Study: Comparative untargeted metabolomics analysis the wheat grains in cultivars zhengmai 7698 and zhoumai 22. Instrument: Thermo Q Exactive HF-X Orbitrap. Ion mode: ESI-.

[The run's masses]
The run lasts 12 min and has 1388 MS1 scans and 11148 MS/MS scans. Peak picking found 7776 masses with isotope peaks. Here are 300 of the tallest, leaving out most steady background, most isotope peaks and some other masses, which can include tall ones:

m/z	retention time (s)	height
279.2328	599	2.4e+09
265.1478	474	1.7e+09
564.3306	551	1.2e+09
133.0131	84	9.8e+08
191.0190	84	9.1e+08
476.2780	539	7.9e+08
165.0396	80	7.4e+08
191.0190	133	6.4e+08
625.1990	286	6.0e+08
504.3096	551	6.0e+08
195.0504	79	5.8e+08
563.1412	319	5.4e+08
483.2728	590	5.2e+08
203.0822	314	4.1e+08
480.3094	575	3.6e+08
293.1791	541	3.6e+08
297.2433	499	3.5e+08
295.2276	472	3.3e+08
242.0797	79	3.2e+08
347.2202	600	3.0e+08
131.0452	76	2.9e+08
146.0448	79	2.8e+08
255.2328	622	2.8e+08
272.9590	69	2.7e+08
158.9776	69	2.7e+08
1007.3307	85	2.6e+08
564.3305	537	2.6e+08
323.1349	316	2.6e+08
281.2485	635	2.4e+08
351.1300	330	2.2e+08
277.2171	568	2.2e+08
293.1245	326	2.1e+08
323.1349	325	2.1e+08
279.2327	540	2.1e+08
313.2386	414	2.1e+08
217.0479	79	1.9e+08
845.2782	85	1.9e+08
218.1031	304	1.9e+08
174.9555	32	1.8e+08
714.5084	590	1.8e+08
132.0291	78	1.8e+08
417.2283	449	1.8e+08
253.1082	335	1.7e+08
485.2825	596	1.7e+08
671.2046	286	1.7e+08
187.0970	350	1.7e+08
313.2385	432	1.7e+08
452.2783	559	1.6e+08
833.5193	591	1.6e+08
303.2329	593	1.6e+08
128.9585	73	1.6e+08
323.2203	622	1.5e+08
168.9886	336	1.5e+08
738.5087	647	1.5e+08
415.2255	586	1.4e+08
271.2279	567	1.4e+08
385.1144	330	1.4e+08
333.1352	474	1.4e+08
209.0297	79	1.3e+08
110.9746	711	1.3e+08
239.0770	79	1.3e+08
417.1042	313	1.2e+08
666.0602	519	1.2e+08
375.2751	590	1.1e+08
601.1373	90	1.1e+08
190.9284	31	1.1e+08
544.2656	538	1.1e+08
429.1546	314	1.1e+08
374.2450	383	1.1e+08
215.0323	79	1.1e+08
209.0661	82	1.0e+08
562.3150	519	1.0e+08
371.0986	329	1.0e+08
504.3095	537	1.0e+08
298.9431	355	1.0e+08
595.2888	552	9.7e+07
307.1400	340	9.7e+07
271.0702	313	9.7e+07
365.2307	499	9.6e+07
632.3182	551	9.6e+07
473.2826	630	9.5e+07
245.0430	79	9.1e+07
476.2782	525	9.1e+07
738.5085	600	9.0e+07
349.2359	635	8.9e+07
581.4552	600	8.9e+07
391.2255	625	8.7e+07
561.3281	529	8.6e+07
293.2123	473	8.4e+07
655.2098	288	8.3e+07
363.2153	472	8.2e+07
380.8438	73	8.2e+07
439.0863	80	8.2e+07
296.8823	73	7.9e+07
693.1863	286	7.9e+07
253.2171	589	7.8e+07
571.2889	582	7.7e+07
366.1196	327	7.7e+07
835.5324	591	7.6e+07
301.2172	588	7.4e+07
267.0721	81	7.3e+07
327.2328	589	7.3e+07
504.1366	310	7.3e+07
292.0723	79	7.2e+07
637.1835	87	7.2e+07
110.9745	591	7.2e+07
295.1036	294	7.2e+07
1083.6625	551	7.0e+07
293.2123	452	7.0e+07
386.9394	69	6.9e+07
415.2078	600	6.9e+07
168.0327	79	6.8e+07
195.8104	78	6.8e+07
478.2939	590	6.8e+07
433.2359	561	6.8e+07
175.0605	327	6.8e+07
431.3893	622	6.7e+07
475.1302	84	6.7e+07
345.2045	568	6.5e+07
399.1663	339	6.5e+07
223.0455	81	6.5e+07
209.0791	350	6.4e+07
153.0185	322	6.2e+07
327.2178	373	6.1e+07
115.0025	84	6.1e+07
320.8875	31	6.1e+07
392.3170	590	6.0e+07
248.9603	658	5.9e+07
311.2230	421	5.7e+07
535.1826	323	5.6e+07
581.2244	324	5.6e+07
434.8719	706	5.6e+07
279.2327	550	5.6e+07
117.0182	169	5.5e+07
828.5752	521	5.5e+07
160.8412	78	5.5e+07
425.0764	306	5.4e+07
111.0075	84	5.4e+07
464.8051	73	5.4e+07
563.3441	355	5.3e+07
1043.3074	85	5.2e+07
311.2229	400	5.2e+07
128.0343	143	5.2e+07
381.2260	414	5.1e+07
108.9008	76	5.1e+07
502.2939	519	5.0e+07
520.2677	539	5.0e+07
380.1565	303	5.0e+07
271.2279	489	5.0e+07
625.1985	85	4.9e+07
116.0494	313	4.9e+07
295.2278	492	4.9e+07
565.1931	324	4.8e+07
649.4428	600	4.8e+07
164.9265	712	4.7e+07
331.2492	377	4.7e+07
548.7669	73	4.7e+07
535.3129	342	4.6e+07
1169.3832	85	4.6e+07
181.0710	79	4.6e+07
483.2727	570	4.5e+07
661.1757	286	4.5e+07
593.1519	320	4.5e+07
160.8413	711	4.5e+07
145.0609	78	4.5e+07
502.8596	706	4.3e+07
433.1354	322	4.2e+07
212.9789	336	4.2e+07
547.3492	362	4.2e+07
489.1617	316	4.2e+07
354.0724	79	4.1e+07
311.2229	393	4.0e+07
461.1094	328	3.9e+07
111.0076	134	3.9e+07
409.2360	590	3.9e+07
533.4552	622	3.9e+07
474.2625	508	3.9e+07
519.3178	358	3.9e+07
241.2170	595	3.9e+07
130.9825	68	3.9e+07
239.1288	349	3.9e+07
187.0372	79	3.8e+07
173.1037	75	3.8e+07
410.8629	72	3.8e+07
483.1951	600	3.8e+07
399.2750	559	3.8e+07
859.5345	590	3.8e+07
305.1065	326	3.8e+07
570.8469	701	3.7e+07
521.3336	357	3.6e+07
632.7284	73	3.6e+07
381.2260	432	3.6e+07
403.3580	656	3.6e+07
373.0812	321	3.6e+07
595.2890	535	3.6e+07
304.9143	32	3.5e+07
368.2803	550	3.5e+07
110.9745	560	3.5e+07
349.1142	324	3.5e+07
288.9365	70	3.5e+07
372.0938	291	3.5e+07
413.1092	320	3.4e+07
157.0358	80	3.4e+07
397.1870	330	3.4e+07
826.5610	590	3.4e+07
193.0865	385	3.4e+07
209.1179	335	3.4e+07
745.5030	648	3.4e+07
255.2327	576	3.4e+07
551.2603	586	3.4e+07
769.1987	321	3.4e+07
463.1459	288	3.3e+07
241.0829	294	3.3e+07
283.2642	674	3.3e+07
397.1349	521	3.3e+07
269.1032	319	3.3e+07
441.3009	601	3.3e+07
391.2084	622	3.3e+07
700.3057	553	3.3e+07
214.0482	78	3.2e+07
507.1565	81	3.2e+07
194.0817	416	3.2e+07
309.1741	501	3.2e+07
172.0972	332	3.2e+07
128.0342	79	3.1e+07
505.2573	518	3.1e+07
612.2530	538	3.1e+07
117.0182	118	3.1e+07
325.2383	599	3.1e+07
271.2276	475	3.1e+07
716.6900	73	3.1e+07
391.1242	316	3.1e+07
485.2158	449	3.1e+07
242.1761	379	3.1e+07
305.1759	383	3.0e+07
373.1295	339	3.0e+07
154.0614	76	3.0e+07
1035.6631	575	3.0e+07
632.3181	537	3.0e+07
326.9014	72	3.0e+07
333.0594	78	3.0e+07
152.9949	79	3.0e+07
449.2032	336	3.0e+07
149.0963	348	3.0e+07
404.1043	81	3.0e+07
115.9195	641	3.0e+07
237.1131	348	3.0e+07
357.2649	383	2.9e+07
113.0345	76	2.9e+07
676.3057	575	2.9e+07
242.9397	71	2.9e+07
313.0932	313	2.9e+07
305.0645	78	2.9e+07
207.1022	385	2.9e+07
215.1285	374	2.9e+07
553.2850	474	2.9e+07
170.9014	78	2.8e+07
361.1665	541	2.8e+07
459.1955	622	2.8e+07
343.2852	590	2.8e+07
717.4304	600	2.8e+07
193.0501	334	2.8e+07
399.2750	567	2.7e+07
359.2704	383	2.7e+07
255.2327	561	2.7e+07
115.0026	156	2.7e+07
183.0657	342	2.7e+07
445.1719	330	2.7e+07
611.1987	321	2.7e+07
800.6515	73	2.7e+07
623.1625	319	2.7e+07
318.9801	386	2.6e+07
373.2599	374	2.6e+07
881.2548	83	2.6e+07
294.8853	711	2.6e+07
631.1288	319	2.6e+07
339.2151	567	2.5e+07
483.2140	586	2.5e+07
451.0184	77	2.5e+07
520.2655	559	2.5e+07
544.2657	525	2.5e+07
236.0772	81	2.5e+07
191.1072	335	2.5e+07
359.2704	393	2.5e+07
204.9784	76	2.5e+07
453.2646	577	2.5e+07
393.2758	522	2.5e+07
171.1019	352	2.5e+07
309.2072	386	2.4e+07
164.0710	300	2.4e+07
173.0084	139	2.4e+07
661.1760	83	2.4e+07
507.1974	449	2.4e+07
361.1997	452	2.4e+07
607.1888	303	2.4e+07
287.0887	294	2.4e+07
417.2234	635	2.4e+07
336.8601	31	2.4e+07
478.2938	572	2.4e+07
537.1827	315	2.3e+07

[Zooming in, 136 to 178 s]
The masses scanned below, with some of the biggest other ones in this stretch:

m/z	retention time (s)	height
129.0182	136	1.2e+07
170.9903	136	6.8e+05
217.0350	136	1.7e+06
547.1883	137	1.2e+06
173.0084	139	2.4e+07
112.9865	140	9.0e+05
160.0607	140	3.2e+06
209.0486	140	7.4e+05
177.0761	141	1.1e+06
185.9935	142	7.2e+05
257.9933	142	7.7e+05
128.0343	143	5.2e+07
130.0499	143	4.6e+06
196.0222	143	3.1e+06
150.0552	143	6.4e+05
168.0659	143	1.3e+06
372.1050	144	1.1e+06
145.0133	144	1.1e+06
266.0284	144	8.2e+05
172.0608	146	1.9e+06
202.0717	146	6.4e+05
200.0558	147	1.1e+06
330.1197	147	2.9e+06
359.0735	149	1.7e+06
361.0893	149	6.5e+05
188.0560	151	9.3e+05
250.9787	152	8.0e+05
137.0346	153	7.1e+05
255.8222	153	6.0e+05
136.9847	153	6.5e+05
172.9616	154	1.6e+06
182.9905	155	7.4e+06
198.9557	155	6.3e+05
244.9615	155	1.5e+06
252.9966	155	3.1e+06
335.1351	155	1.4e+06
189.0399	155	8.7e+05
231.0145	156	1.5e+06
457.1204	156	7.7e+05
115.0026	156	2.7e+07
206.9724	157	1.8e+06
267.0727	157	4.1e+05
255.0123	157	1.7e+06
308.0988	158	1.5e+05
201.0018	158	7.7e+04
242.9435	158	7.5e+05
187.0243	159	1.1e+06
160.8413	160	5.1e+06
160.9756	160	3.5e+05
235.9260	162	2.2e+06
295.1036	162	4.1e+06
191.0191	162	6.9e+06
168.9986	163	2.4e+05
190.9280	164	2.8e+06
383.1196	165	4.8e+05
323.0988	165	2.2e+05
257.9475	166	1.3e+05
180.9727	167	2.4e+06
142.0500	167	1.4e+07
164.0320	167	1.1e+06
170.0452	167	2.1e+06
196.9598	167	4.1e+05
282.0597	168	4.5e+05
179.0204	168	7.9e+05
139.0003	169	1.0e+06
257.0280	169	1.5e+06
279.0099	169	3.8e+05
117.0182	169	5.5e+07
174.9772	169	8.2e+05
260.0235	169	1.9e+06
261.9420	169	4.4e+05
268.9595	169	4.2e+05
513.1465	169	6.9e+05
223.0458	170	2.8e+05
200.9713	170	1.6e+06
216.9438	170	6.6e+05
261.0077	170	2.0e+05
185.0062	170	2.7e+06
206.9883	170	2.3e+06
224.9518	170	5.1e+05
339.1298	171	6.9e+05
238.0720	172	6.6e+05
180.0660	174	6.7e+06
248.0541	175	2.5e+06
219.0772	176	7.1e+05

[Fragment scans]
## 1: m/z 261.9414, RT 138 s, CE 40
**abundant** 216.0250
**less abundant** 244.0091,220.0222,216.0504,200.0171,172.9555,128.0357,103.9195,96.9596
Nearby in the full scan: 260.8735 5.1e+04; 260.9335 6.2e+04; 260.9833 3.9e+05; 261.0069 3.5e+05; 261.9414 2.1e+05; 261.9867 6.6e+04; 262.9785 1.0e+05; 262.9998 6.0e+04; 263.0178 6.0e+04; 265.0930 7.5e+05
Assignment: Likely inorganic or metal-containing ion. This scan alone may not settle the call.

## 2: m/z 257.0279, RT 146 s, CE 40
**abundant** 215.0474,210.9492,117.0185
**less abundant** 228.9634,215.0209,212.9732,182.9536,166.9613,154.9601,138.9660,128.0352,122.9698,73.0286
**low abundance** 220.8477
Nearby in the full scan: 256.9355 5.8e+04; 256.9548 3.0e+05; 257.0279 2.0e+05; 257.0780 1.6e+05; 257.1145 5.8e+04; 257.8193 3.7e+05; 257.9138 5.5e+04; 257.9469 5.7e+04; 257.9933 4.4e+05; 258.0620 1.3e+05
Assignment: Likely inorganic or metal-containing ion. The spectrum may be mixed.

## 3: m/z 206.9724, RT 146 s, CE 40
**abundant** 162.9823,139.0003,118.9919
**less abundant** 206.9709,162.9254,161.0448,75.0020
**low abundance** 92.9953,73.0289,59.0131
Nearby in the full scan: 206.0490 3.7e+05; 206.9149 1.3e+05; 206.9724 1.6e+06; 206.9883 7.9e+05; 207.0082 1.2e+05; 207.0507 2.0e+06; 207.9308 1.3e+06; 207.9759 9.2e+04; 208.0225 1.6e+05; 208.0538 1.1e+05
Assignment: Neutral losses: CO2 to 162.9823. The spectrum may be mixed.

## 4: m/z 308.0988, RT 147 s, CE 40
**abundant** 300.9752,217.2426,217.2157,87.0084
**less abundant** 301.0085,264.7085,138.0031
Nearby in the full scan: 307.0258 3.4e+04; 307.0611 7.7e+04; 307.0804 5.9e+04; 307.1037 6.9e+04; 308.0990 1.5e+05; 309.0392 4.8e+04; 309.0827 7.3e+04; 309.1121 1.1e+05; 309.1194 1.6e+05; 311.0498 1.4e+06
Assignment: Ion formula probably C11H18NO9-. Much of the strong signal is not assigned to this ion.

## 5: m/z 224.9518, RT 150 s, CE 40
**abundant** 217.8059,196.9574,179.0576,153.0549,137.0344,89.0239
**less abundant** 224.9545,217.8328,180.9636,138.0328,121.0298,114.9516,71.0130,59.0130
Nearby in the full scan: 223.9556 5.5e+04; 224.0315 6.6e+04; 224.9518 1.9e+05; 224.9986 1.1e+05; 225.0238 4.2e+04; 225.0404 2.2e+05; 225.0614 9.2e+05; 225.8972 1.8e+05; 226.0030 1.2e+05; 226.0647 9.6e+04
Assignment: No confident match or formula. The spectrum may be mixed.

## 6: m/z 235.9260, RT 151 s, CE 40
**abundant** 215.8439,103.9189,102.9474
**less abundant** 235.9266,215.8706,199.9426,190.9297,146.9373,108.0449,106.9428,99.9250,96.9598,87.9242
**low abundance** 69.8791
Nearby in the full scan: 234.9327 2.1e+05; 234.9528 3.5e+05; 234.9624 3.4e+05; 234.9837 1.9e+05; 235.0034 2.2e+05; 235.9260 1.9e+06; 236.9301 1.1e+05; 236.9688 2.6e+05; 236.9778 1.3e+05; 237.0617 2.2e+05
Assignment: Likely inorganic or metal-containing ion.

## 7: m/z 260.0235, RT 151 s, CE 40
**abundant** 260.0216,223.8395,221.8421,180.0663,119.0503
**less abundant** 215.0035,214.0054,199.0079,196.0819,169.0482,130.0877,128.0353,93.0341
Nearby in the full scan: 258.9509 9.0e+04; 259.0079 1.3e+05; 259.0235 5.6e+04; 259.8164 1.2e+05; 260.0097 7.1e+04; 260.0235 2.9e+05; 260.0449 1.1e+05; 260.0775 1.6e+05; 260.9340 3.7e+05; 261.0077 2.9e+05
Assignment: Neutral losses: SO3 to 180.0663. Ion formula probably C9H10NO6S-. The spectrum may be mixed.

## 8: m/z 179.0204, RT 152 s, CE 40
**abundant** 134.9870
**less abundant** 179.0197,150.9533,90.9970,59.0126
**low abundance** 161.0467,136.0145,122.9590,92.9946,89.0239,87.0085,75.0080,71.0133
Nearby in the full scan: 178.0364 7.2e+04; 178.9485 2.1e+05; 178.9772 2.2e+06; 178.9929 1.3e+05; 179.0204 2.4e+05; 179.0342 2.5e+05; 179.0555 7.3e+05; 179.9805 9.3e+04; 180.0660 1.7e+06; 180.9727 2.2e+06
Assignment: No annotation. The spectrum may be mixed.

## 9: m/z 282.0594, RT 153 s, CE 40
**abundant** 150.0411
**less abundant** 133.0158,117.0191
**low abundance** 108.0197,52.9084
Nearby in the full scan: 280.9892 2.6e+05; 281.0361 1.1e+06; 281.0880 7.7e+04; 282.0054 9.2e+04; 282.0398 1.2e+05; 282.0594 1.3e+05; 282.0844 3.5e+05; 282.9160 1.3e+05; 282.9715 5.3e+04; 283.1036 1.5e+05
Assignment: Not annotated. The spectrum may be mixed.

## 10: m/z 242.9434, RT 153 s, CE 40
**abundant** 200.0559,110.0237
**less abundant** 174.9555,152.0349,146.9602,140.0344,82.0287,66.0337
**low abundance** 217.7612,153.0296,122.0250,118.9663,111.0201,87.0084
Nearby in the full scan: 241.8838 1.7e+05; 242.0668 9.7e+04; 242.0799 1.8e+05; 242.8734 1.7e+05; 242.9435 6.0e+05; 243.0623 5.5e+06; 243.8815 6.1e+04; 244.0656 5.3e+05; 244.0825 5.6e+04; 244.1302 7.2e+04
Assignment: No annotation. The spectrum may be mixed.

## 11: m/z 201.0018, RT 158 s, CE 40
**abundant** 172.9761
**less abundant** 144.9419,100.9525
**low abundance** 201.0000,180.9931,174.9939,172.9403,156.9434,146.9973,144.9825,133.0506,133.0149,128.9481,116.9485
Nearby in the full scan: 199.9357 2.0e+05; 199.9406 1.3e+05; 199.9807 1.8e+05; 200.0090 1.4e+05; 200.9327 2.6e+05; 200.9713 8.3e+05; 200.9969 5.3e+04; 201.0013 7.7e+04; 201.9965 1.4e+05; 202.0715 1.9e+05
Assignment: Likely inorganic or metal-containing ion. The spectrum may be mixed.

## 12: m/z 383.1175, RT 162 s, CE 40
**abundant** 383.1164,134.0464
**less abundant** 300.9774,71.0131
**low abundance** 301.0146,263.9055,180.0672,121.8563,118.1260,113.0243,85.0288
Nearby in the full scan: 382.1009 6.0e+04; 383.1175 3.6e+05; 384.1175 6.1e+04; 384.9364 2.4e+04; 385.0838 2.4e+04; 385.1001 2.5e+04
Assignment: No annotation.

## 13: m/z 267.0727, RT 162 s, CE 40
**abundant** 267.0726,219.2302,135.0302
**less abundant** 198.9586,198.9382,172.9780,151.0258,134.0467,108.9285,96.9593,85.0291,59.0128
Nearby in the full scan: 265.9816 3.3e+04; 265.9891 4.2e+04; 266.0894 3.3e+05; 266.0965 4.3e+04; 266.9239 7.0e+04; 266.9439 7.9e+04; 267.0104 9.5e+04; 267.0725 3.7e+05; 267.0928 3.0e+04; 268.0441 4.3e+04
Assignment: Neutral losses: C5H8O4 to 135.0302. Ion formula probably C10H11N4O5-.

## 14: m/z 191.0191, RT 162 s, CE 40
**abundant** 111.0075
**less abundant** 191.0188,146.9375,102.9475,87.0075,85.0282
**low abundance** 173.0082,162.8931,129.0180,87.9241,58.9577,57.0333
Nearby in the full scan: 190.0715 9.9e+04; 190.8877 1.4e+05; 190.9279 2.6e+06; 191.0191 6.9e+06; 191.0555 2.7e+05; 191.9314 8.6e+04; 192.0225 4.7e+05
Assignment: [M-H]- of Citric acid (C6H8O7); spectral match. O=C(O)CC(O)(CC(=O)O)C(=O)O

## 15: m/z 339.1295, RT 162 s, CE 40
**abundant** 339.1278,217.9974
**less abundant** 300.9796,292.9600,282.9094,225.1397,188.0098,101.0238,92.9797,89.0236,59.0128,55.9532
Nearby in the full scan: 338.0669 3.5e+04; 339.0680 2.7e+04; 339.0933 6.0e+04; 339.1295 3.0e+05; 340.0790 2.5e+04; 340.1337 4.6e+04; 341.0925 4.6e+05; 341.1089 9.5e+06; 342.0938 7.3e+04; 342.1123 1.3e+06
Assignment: Composition C13H23O10-; not identified further. This scan alone may not settle the call. Much of the strong signal is not assigned to this ion.

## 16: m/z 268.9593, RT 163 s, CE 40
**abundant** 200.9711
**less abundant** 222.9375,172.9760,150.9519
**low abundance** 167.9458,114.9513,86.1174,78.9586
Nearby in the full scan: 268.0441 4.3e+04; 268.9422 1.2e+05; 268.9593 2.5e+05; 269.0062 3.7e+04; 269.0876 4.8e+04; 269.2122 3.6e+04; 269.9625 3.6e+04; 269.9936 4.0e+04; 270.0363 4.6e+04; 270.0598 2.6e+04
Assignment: Likely inorganic or metal-containing ion.

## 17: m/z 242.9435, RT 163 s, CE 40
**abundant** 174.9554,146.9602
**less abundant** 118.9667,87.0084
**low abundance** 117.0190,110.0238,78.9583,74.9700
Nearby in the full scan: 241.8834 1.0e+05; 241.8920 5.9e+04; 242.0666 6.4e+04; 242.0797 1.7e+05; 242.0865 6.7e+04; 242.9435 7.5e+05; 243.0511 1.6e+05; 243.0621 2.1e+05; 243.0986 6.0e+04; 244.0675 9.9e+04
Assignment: No confident match or formula.

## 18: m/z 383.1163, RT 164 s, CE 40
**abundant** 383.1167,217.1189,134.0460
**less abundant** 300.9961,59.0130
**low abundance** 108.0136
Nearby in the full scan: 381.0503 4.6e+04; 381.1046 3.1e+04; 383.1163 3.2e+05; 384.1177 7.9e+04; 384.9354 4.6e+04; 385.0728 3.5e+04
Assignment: Not annotated.

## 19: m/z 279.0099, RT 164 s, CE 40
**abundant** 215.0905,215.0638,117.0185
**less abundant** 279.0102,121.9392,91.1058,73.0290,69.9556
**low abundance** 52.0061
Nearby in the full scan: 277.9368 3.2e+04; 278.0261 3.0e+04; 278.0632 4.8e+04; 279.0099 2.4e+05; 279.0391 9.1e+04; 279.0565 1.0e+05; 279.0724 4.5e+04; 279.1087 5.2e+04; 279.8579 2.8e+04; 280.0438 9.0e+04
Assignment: Unassigned. The spectrum may be mixed.

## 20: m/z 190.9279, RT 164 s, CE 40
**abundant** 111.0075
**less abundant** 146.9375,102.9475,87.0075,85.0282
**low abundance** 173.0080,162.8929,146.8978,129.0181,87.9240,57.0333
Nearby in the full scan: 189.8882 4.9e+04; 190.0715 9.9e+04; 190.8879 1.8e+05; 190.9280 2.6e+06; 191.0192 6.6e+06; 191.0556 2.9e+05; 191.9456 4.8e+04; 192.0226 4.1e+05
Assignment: Likely inorganic or metal-containing ion. The spectrum may be mixed.

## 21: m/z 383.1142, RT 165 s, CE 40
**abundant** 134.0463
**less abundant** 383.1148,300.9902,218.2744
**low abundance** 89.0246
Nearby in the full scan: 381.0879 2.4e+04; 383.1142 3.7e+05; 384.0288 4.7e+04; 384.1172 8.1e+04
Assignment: Tentatively S-adenosylhomocysteine, Nc1ncnc2c1ncn2C1OC(CSCCC(N)C(=O)O)C(O)C1O (C14H20N6O5S, [M-H]-).
Structure candidates for C14H20N6O5S [M-H]-, most likely first: S-adenosylhomocysteine, Nc1ncnc2c1ncn2C1OC(CSCCC(N)C(=O)O)C(O)C1O, p=0.51; other, p=0.49

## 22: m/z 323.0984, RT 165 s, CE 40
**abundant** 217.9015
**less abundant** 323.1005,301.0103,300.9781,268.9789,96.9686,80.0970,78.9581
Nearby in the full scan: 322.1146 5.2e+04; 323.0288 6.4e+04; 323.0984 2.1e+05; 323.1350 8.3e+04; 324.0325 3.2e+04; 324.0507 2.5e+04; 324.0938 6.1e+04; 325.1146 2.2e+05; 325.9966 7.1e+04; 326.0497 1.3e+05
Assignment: Ion formula probably C12H19O10-. This scan alone may not settle the call. Much of the strong signal is not assigned to this ion.

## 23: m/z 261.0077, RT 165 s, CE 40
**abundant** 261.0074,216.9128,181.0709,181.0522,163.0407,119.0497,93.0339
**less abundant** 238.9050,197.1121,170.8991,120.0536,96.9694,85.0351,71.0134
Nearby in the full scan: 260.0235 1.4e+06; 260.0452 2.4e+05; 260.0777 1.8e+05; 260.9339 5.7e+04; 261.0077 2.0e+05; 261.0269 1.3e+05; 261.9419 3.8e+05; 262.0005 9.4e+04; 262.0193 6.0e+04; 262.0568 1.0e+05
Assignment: Likely inorganic or metal-containing ion. This scan alone may not settle the call. The spectrum may be mixed.

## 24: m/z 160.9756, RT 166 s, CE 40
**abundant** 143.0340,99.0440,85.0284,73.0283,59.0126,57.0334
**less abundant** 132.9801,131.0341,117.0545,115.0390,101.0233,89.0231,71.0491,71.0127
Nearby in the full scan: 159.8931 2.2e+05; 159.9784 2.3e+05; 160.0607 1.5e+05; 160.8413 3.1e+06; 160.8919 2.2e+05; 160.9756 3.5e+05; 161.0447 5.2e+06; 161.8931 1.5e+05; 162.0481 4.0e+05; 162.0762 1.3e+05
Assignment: Neutral losses: CO to 132.9801. The spectrum may be mixed.

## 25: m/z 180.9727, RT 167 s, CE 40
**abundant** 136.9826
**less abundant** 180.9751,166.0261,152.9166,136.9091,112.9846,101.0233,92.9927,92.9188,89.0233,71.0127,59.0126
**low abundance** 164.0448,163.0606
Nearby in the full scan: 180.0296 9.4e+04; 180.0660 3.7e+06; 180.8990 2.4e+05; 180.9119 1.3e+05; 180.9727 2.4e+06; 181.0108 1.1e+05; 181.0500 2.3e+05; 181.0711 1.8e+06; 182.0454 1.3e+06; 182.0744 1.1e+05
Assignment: Likely inorganic or metal-containing ion. The spectrum may be mixed.

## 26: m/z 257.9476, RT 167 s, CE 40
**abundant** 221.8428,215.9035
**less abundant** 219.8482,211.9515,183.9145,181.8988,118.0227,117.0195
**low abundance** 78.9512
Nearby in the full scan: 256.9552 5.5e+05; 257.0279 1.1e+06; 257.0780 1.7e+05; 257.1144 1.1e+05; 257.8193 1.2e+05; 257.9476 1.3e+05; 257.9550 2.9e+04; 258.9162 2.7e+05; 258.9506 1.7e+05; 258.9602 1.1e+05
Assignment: Likely inorganic or metal-containing ion. The spectrum may be mixed.

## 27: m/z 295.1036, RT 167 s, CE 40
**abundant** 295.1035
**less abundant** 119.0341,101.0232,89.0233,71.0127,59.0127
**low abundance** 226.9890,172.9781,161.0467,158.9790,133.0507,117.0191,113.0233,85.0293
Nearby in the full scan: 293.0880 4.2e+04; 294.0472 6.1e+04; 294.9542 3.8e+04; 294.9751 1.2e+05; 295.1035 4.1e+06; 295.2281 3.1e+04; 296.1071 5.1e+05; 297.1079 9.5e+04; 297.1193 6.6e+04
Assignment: Unassigned.

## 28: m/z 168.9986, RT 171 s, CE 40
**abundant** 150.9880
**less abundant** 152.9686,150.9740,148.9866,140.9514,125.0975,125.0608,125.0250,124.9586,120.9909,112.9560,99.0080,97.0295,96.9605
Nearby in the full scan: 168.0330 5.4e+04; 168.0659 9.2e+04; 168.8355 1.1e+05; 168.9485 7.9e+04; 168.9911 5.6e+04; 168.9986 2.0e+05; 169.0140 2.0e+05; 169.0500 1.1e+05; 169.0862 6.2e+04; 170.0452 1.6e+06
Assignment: Neutral losses: H2O to 150.9880. Ion formula probably C4H9O3S2-. The spectrum may be mixed.

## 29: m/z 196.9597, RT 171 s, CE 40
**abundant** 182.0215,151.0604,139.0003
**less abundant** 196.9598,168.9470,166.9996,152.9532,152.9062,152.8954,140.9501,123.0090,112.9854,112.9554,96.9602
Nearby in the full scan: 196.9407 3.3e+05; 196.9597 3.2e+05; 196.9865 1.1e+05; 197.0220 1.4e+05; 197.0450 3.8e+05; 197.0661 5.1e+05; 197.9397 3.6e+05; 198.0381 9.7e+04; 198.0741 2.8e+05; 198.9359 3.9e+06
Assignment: Unknown. The spectrum may be mixed.

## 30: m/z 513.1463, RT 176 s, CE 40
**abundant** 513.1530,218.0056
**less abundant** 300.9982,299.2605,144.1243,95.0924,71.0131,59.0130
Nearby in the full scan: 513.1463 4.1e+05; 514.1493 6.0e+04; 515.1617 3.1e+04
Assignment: Unassigned.

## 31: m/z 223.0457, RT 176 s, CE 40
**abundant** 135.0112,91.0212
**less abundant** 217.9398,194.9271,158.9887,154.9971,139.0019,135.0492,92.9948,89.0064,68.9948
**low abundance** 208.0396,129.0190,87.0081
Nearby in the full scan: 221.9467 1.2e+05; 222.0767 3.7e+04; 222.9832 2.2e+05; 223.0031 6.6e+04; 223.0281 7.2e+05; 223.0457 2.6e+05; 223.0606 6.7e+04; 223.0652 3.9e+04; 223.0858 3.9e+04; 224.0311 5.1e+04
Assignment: Ion formula probably C7H11O8-. This ion alone may not settle the call. Much of the strong signal is not assigned to this ion. The spectrum may be mixed.

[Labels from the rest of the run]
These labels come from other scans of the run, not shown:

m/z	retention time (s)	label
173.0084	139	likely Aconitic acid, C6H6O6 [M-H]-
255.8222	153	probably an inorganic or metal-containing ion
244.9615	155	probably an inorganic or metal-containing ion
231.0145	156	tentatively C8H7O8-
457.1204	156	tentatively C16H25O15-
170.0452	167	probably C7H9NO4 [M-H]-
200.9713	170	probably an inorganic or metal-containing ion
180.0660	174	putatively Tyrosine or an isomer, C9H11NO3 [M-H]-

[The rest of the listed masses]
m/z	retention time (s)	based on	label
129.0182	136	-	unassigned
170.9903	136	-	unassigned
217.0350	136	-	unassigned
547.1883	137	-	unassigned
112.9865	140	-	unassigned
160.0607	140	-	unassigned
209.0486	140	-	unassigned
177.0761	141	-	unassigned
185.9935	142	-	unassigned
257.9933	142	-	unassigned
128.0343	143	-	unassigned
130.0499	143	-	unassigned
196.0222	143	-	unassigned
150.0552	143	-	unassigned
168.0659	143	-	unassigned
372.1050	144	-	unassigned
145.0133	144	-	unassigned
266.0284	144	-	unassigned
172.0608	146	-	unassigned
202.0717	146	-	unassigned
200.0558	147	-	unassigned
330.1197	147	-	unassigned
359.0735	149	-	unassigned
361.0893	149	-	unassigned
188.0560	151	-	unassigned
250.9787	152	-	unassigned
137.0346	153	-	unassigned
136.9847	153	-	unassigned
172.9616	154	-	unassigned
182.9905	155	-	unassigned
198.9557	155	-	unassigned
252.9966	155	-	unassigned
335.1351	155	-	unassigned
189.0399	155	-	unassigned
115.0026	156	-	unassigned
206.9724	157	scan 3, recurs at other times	unassigned (perhaps background, or a peak's tail)
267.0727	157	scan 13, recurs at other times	tentatively C10H11N4O5- (perhaps background, or a peak's tail)
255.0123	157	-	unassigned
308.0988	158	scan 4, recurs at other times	tentatively C11H18NO9- (the spectrum may be mixed) (perhaps background, or a peak's tail)
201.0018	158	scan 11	probably an inorganic or metal-containing ion
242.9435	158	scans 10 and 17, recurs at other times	unassigned (perhaps background, or a peak's tail)
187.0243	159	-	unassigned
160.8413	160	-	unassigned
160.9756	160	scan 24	unassigned
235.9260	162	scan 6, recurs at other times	probably an inorganic or metal-containing ion (perhaps background, or a peak's tail)
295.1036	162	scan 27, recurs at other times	unassigned (perhaps background, or a peak's tail)
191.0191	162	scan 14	putatively Citric acid, C6H8O7 [M-H]-
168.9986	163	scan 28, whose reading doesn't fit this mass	unassigned
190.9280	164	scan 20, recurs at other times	probably an inorganic or metal-containing ion (perhaps background, or a peak's tail)
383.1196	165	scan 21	tentatively S-adenosylhomocysteine, C14H20N6O5S [M-H]-
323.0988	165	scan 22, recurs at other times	tentatively C12H19O10- (the spectrum may be mixed) (perhaps background, or a peak's tail)
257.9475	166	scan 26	probably an inorganic or metal-containing ion
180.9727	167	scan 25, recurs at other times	probably an inorganic or metal-containing ion (perhaps background, or a peak's tail)
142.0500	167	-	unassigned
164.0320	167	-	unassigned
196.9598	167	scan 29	unassigned
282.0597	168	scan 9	unassigned
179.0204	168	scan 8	unassigned
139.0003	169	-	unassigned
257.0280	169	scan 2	probably an inorganic or metal-containing ion
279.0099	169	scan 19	unassigned
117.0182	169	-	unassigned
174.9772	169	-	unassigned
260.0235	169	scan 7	tentatively C9H10NO6S- (the spectrum may be mixed)
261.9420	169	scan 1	probably an inorganic or metal-containing ion
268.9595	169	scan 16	probably an inorganic or metal-containing ion
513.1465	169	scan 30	unassigned
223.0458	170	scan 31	tentatively C7H11O8- (the spectrum may be mixed)
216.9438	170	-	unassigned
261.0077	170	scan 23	probably an inorganic or metal-containing ion
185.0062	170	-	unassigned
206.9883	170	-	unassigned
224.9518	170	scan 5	unassigned
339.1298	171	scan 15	probably C13H23O10- (the spectrum may be mixed)
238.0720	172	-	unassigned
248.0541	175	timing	probably [M-H+HCOONa]- of the molecule that gives 180.0660 (putatively Tyrosine or an isomer)
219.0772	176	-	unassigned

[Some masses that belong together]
- At 174 s, 2 masses probably come from one molecule, putatively Tyrosine or an isomer (C9H11NO3): 180.0660 [M-H]- and 248.0541 [M-H+HCOONa]-.